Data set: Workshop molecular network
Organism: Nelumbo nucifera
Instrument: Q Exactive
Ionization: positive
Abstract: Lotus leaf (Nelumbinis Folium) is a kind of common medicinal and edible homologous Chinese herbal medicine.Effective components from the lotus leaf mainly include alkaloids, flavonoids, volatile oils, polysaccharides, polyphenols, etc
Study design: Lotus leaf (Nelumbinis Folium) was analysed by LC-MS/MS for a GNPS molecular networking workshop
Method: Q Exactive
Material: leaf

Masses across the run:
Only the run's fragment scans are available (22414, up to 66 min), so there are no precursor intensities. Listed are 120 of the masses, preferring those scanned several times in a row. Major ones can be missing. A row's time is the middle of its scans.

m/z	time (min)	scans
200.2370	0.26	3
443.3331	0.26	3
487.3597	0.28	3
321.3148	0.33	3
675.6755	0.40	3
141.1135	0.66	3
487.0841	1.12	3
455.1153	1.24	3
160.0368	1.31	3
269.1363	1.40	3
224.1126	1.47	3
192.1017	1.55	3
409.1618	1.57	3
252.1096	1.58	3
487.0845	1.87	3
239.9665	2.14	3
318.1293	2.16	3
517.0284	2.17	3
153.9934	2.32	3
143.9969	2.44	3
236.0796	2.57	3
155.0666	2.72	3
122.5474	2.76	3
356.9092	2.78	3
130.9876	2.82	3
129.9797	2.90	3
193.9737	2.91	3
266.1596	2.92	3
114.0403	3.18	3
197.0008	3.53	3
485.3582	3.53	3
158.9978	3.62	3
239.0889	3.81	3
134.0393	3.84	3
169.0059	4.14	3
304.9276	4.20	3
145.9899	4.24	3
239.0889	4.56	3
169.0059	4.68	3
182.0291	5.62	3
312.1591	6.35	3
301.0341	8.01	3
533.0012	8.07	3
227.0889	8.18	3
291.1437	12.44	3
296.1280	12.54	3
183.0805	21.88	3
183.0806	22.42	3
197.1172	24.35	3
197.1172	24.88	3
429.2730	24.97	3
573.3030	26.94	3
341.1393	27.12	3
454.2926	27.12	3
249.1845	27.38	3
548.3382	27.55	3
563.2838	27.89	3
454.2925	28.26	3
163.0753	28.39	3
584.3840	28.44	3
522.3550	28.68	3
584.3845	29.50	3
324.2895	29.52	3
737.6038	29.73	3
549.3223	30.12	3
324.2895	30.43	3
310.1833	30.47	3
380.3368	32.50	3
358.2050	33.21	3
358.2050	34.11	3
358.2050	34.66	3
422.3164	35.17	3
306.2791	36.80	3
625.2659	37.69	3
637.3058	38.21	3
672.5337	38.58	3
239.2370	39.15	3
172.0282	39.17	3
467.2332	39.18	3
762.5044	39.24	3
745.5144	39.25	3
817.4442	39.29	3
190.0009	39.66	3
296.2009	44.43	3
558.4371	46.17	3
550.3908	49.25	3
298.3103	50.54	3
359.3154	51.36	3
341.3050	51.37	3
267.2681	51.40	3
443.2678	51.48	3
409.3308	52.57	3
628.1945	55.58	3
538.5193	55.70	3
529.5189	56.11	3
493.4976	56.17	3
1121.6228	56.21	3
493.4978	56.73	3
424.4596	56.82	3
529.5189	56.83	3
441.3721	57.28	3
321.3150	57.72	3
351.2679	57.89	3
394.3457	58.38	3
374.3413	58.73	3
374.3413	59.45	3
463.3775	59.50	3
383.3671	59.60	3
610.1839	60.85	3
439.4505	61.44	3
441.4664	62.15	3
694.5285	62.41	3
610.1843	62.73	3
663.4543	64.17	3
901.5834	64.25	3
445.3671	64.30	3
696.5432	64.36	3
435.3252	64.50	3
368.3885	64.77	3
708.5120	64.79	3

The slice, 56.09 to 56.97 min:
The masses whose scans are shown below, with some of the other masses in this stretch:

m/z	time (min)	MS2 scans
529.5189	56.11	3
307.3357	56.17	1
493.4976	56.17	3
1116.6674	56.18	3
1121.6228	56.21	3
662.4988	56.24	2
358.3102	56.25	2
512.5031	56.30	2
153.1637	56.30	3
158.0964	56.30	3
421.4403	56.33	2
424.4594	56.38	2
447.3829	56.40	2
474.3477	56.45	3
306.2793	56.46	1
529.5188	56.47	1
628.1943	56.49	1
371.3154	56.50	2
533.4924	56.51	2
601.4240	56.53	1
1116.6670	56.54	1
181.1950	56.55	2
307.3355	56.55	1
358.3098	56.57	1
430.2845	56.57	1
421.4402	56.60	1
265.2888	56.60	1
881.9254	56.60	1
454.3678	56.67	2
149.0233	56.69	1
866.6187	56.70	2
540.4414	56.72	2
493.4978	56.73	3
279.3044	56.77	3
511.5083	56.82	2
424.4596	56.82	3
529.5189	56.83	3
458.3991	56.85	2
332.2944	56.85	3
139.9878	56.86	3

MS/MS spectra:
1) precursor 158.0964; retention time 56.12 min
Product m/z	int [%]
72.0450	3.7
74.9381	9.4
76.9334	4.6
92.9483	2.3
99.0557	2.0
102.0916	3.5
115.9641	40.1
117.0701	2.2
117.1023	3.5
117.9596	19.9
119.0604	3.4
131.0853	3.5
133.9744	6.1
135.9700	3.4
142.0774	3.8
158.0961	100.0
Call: Best ion formula, uncertain: C11H12N+. This spectrum alone may not be enough to confirm it.

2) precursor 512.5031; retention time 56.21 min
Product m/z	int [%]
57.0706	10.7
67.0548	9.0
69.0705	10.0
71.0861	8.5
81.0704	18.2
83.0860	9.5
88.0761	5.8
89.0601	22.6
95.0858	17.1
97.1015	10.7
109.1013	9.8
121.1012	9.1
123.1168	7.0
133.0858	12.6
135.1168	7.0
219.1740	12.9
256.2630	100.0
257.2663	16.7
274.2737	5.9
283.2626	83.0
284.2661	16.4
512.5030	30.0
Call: Best ion formula, uncertain: C32H66NO3+. This spectrum alone may not be enough to confirm it. Confidence 0.72.
Fragment ions:
57.0706 = C4H9+
67.0548 = C5H7+
69.0705 = C5H9+
71.0861 = C5H11+
81.0704 = C6H9+
83.0860 = C6H11+
88.0761 = C4H10NO+
95.0858 = C7H11+
97.1015 = C7H13+
109.1013 = C8H13+
121.1012 = C9H13+
123.1168 = C9H15+
135.1168 = C10H15+
219.1740 = C15H23O+
256.2630 = C16H34NO+
274.2737 = C16H36NO2+
283.2626 = C18H35O2+
512.5030 = precursor

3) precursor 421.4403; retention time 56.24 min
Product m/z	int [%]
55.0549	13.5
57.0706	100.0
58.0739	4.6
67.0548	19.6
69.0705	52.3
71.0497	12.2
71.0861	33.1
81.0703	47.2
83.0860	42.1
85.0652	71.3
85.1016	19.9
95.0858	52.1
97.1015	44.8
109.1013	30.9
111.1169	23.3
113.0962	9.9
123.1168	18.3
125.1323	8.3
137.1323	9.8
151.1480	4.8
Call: Low-mass fragments fit 137.1323 C10H17+, 125.1323 C9H17+, 123.1168 C9H15+, 113.0962 C7H13O+, 111.1169 C8H15+, 109.1013 C8H13+, 97.1015 C7H13+, 95.0858 C7H11+, 85.1016 C6H13+, 85.0652 C5H9O+, 83.0860 C6H11+, 81.0703 C6H9+, 71.0861 C5H11+, 71.0497 C4H7O+. No formula scored well. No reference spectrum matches.

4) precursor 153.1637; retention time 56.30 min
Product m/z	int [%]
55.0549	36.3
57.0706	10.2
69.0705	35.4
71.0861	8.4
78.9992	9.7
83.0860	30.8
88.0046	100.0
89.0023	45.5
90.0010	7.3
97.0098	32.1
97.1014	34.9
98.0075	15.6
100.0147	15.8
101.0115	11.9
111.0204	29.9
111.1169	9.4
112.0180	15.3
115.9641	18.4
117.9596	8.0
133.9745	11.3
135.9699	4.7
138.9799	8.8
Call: Best ion formula, uncertain: C11H21+. Some main peaks are unassigned, so the spectrum may be mixed.

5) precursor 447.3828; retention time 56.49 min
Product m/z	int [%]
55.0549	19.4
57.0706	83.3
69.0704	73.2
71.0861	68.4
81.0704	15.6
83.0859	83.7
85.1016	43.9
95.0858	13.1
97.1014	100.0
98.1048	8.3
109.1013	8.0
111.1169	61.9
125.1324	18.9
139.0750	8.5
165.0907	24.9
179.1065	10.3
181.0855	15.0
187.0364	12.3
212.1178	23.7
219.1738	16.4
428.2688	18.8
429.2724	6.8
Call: Composition C29H51O3+; not identified further. Confidence 1.00.
Fragment ions:
55.0549 = C4H7+
57.0706 = C4H9+
69.0704 = C5H9+
71.0861 = C5H11+
81.0704 = C6H9+
83.0859 = C6H11+
85.1016 = C6H13+
95.0858 = C7H11+
97.1014 = C7H13+
109.1013 = C8H13+
111.1169 = C8H15+
125.1324 = C9H17+
139.0750 = C8H11O2+
165.0907 = C10H13O2+
179.1065 = C11H15O2+
181.0855 = C10H13O3+
219.1738 = C15H23O+

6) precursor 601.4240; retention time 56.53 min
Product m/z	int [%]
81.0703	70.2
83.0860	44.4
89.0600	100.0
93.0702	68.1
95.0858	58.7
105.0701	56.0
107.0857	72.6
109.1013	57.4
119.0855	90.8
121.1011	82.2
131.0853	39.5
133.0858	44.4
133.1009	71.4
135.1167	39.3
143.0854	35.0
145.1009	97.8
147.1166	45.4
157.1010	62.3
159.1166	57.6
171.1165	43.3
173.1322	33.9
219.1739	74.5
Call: Composition C40H57O4+; not identified further. Confidence 1.00.
Fragment ions:
81.0703 = C6H9+
83.0860 = C6H11+
93.0702 = C7H9+
95.0858 = C7H11+
105.0701 = C8H9+
107.0857 = C8H11+
109.1013 = C8H13+
119.0855 = C9H11+
121.1011 = C9H13+
131.0853 = C10H11+
133.1009 = C10H13+
135.1167 = C10H15+
143.0854 = C11H11+
145.1009 = C11H13+
147.1166 = C11H15+
157.1010 = C12H13+
159.1166 = C12H15+
171.1165 = C13H15+
173.1322 = C13H17+
219.1739 = C15H23O+

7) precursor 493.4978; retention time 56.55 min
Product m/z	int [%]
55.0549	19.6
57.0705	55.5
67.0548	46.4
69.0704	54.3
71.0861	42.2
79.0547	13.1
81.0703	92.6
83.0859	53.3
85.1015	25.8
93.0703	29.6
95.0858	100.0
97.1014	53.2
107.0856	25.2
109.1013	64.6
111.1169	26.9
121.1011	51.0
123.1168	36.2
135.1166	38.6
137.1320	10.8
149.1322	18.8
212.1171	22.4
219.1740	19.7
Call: C33H65O2+; most likely C33H64O2 as [M+H]+. No structure assigned. Confidence 0.77.
Fragment ions:
55.0549 = C4H7+
57.0705 = C4H9+
67.0548 = C5H7+
69.0704 = C5H9+
71.0861 = C5H11+
79.0547 = C6H7+
81.0703 = C6H9+
83.0859 = C6H11+
85.1015 = C6H13+
93.0703 = C7H9+
95.0858 = C7H11+
97.1014 = C7H13+
107.0856 = C8H11+
109.1013 = C8H13+
111.1169 = C8H15+
121.1011 = C9H13+
123.1168 = C9H15+
135.1166 = C10H15+
137.1320 = C10H17+
149.1322 = C11H17+

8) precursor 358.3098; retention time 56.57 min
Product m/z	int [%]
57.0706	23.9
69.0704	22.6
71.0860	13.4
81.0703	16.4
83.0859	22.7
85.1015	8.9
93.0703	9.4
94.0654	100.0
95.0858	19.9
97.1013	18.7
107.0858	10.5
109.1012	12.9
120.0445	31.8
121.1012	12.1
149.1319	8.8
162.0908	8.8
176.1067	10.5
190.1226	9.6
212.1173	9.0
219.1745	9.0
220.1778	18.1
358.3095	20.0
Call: C24H40NO+; most likely C24H39NO as [M+H]+. No structure assigned. Confidence 0.78.
Fragment ions:
57.0706 = C4H9+
69.0704 = C5H9+
71.0860 = C5H11+
81.0703 = C6H9+
83.0859 = C6H11+
85.1015 = C6H13+
93.0703 = C7H9+
94.0654 = C6H8N+
95.0858 = C7H11+
97.1013 = C7H13+
107.0858 = C8H11+
109.1012 = C8H13+
120.0445 = C7H6NO+
121.1012 = C9H13+
149.1319 = C11H17+
162.0908 = C10H12NO+
176.1067 = C11H14NO+
190.1226 = C12H16NO+
219.1745 = C15H23O+
358.3095 = precursor

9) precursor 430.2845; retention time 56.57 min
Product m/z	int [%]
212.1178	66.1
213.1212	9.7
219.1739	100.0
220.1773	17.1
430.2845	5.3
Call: Best ion formula, uncertain: C28H36N3O+. Confidence 0.63.
Structure candidates for C28H35N3O [M+H]+, most likely first:
13% CC(C)(C)c1cc(CNC(=Nc2ccccc2)Nc2ccccc2)cc(C(C)(C)C)c1O (in silico)
87% something else
Fragment ions:
212.1178 = C13H14N3+
219.1739 = C15H23O+
430.2845 = precursor

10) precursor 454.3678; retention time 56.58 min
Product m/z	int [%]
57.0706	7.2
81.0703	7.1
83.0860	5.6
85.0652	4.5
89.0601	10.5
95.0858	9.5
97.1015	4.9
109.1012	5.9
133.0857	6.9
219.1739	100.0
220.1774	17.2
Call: Best ion formula, uncertain: C30H48NO2+. Confidence 0.51.
Fragment ions:
57.0706 = C4H9+
81.0703 = C6H9+
83.0860 = C6H11+
85.0652 = C5H9O+
95.0858 = C7H11+
97.1015 = C7H13+
109.1012 = C8H13+
219.1739 = C15H23O+

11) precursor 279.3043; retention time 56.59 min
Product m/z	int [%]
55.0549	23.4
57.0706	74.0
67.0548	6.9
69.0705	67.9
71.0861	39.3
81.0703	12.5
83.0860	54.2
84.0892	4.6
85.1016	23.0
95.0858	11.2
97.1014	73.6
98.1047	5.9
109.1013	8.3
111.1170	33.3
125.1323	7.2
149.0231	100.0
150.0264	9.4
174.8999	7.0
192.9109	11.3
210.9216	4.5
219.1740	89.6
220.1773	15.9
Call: Composition C20H39+; not identified further. Confidence 1.00.
Fragment ions:
55.0549 = C4H7+
57.0706 = C4H9+
67.0548 = C5H7+
69.0705 = C5H9+
71.0861 = C5H11+
81.0703 = C6H9+
83.0860 = C6H11+
85.1016 = C6H13+
95.0858 = C7H11+
97.1014 = C7H13+
109.1013 = C8H13+
111.1170 = C8H15+
125.1323 = C9H17+

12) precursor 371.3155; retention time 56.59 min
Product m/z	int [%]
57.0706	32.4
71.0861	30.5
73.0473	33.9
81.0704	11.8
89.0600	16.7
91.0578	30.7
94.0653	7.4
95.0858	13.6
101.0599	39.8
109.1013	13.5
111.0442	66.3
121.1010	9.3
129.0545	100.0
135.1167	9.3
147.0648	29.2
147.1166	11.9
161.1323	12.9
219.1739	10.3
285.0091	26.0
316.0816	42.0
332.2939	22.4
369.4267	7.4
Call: [M+H]+ of C22H42O4; probably Di(2-ethylhexyl) adipate, CCCCC(CC)COC(=O)CCCCC(=O)OCC(CC)CCCC or a near isomer. Confidence 0.86. Likely class: Fatty Acyls.
Structure candidates for C22H42O4 [M+H]+, most likely first:
44% Di(2-ethylhexyl) adipate, CCCCC(CC)COC(=O)CCCCC(=O)OCC(CC)CCCC
14% Dioctyl adipate, CCCCCCCCOC(=O)CCCCC(=O)OCCCCCCCC
42% something else
Fragment ions:
57.0706 = C4H9+
71.0861 = C5H11+
81.0704 = C6H9+
95.0858 = C7H11+
101.0599 = C5H9O2+
109.1013 = C8H13+
111.0442 = C6H7O2+
121.1010 = C9H13+
129.0545 = C6H9O3+
135.1167 = C10H15+
147.0648 = C6H11O4+
147.1166 = C11H15+
161.1323 = C12H17+

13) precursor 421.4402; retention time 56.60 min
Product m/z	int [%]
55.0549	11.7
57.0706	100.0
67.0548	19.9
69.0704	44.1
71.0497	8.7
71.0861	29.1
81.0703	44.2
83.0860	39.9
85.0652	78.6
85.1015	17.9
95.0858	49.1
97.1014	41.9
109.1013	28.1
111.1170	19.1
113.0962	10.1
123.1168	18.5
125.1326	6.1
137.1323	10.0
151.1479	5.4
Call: Low-mass fragments fit 151.1479 C11H19+, 137.1323 C10H17+, 125.1326 C9H17+, 123.1168 C9H15+, 113.0962 C7H13O+, 111.1170 C8H15+, 109.1013 C8H13+, 97.1014 C7H13+, 95.0858 C7H11+, 85.1015 C6H13+, 85.0652 C5H9O+, 83.0860 C6H11+, 81.0703 C6H9+, 71.0861 C5H11+, 71.0497 C4H7O+. No formula scored well. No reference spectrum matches.

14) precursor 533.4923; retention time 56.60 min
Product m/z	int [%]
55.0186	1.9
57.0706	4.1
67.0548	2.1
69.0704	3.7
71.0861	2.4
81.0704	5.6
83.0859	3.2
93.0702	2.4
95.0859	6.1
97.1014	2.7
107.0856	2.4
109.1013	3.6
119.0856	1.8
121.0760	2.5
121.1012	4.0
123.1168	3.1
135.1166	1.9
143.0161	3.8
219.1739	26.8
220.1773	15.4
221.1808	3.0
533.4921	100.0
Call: Low-mass fragments fit 135.1166 C10H15+, 123.1168 C9H15+, 121.1012 C9H13+, 121.0760 C7H9N2+, 119.0856 C9H11+, 109.1013 C8H13+, 107.0856 C8H11+, 97.1014 C7H13+, 95.0859 C7H11+, 93.0702 C7H9+, 83.0859 C6H11+, 81.0704 C6H9+, 71.0861 C5H11+, 69.0704 C5H9+, 67.0548 C5H7+. No formula scored well. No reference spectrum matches.

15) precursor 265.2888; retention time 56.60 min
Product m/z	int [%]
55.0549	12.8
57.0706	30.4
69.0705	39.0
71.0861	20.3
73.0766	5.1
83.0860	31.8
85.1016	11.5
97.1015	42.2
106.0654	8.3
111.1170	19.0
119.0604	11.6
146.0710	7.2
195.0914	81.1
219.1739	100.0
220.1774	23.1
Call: Low-mass fragments fit 111.1170 C8H15+, 97.1015 C7H13+, 85.1016 C6H13+, 83.0860 C6H11+, 71.0861 C5H11+. No formula scored well. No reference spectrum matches.

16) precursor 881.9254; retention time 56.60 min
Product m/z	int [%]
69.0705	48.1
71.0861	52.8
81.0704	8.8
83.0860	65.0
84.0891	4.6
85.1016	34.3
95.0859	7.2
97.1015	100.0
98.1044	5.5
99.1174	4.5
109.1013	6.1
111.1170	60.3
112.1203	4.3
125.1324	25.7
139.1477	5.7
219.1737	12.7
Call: Low-mass fragments fit 125.1324 C9H17+, 111.1170 C8H15+, 109.1013 C8H13+, 97.1015 C7H13+, 95.0859 C7H11+, 85.1016 C6H13+, 83.0860 C6H11+, 81.0704 C6H9+. No formula scored well. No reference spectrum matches.

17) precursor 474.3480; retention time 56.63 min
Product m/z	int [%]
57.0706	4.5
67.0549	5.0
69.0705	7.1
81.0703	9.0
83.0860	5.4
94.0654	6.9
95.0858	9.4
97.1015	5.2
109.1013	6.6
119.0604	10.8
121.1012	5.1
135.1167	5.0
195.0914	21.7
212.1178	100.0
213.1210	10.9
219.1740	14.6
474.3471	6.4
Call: Low-mass fragments fit 135.1167 C10H15+, 121.1012 C9H13+, 119.0604 C7H7N2+, 109.1013 C8H13+, 97.1015 C7H13+, 95.0858 C7H11+, 94.0654 C6H8N+, 83.0860 C6H11+, 81.0703 C6H9+. No formula scored well. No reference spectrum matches.

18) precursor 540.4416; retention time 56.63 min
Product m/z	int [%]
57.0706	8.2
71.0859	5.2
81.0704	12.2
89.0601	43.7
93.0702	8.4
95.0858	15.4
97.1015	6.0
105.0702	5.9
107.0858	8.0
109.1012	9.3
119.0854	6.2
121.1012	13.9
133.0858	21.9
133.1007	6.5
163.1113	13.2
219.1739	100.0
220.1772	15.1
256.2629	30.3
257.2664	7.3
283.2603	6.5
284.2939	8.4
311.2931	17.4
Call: Low-mass fragments fit 133.0858 C6H13O3+, 121.1012 C9H13+, 119.0854 C9H11+, 109.1012 C8H13+, 107.0858 C8H11+, 105.0702 C8H9+, 97.1015 C7H13+, 95.0858 C7H11+, 93.0702 C7H9+, 89.0601 C4H9O2+, 81.0704 C6H9+, 71.0859 C5H11+. Possible markers: 133.0858 (polyethylene glycol unit), 89.0601 (polyethylene glycol unit). No formula scored well. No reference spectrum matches.

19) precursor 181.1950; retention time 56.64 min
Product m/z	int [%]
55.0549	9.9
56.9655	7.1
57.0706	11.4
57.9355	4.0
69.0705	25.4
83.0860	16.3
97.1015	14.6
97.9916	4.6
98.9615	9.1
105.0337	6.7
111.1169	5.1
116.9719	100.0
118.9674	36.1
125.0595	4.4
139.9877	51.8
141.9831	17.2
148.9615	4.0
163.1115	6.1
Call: Best ion formula, uncertain: C13H25+. Some main peaks are unassigned, so the spectrum may be mixed.

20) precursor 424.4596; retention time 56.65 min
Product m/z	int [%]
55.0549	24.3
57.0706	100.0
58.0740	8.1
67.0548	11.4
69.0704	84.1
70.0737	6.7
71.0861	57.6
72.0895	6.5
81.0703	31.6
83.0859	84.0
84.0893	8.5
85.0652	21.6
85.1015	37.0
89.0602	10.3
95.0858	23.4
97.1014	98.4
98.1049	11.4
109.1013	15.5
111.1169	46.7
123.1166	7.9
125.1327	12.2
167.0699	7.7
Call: Low-mass fragments fit 125.1327 C9H17+, 123.1166 C9H15+, 111.1169 C8H15+, 109.1013 C8H13+, 97.1014 C7H13+, 95.0858 C7H11+, 89.0602 C4H9O2+, 85.1015 C6H13+, 85.0652 C5H9O+, 83.0859 C6H11+, 81.0703 C6H9+, 71.0861 C5H11+. No formula scored well. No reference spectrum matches.

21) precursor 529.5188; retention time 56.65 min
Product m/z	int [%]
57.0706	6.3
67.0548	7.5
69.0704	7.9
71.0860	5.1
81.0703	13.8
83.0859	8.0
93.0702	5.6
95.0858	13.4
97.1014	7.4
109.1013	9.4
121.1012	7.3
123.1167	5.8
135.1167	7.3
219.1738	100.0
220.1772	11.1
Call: Composition C33H69O4+; not identified further. Another ion of the same compound would help confirm this.

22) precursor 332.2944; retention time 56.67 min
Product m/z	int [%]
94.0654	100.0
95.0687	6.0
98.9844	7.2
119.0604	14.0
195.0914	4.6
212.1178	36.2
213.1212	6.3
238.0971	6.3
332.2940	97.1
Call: [M+H]+ of C22H37NO; a weak lead is N-phenylhexadecanamide, CCCCCCCCCCCCCCCC(=O)Nc1ccccc1 or something close to it. Confidence 0.52.
Fragment ions:
94.0654 = C6H8N+
332.2940 = precursor

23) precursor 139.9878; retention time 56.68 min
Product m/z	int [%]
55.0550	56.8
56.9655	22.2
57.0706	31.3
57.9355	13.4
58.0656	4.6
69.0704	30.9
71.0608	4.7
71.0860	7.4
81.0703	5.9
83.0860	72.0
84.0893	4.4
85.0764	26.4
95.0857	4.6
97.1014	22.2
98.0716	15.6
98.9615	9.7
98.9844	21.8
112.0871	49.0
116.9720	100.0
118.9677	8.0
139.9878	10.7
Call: Likely inorganic or metal-containing ion. This scan alone may not settle the call. Confidence 0.78.

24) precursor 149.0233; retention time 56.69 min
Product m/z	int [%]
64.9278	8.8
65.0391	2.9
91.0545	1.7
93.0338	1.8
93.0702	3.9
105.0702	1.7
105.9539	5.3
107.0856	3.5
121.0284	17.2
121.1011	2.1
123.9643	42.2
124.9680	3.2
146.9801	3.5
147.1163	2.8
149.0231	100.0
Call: Best ion formula, uncertain: C8H5O3+.

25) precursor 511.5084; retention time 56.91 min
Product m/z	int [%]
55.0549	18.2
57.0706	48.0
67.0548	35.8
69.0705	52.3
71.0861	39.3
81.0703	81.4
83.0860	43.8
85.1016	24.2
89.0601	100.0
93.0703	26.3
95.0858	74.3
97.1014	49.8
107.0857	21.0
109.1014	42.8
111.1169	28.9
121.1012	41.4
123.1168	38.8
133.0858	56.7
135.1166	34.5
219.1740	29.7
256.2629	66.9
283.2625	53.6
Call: C33H67O3+; most likely C33H66O3 as [M+H]+. No structure assigned. Confidence 0.95.
Fragment ions:
55.0549 = C4H7+
57.0706 = C4H9+
67.0548 = C5H7+
69.0705 = C5H9+
71.0861 = C5H11+
81.0703 = C6H9+
83.0860 = C6H11+
85.1016 = C6H13+
93.0703 = C7H9+
95.0858 = C7H11+
97.1014 = C7H13+
107.0857 = C8H11+
109.1014 = C8H13+
111.1169 = C8H15+
121.1012 = C9H13+
123.1168 = C9H15+
135.1166 = C10H15+
283.2625 = C18H35O2+

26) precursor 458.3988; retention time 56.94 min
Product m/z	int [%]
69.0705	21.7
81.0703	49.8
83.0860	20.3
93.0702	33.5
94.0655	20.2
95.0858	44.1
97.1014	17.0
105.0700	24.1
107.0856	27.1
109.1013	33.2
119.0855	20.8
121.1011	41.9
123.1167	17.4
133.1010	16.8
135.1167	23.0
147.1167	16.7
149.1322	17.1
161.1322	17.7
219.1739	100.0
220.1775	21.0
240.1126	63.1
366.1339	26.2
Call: Composition C30H52NO2+; not identified further. Confidence 1.00.
Fragment ions:
69.0705 = C5H9+
81.0703 = C6H9+
83.0860 = C6H11+
93.0702 = C7H9+
95.0858 = C7H11+
97.1014 = C7H13+
105.0700 = C8H9+
107.0856 = C8H11+
109.1013 = C8H13+
119.0855 = C9H11+
121.1011 = C9H13+
123.1167 = C9H15+
133.1010 = C10H13+
135.1167 = C10H15+
147.1167 = C11H15+
149.1322 = C11H17+
161.1322 = C12H17+
219.1739 = C15H23O+

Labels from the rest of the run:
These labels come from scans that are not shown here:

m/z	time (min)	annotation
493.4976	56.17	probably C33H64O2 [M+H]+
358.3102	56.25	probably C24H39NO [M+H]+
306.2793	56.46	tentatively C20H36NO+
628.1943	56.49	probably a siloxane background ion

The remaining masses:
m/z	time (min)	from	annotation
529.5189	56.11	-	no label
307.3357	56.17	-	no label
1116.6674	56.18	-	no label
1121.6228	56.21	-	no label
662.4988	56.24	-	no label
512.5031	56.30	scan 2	tentatively C32H66NO3+
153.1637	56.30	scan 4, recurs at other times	tentatively C11H21+ (the spectrum may be mixed) (perhaps background, or a peak's tail)
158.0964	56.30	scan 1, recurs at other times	tentatively C11H12N+ (perhaps background, or a peak's tail)
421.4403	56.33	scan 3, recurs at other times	no label (perhaps background, or a peak's tail)
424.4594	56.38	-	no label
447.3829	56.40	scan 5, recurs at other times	C29H51O3+ (perhaps background, or a peak's tail)
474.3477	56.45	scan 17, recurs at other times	no label (perhaps background, or a peak's tail)
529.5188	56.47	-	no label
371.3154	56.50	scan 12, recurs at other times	likely Di(2-ethylhexyl) adipate or an isomer, C22H42O4 [M+H]+, usually a lab contaminant (perhaps background, or a peak's tail)
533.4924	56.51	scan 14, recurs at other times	no label (perhaps background, or a peak's tail)
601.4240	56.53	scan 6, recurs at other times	C40H57O4+ (perhaps background, or a peak's tail)
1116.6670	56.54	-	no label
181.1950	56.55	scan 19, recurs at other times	tentatively C13H25+ (the spectrum may be mixed) (perhaps background, or a peak's tail)
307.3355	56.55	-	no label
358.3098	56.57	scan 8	probably C24H39NO [M+H]+
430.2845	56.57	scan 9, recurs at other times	tentatively C28H36N3O+ (perhaps background, or a peak's tail)
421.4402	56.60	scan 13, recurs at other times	no label (perhaps background, or a peak's tail)
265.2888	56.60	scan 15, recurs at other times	no label (perhaps background, or a peak's tail)
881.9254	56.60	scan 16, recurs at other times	no label (perhaps background, or a peak's tail)
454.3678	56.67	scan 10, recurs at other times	tentatively C30H48NO2+ (perhaps background, or a peak's tail)
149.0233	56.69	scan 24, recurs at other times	tentatively C8H5O3+ (perhaps background, or a peak's tail)
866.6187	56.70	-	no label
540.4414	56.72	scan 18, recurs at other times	no label (perhaps background, or a peak's tail)
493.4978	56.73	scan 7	probably C33H64O2 [M+H]+
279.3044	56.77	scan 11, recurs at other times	C20H39+ (perhaps background, or a peak's tail)
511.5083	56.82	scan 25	probably C33H66O3 [M+H]+
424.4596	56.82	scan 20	no label
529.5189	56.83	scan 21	probably C33H69O4+
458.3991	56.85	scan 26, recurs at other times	C30H52NO2+ (perhaps background, or a peak's tail)
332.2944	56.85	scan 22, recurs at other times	tentatively N-phenylhexadecanamide or an isomer, C22H37NO [M+H]+, usually a lab contaminant (perhaps background, or a peak's tail)
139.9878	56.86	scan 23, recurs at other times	probably an inorganic or metal-containing ion (perhaps background, or a peak's tail)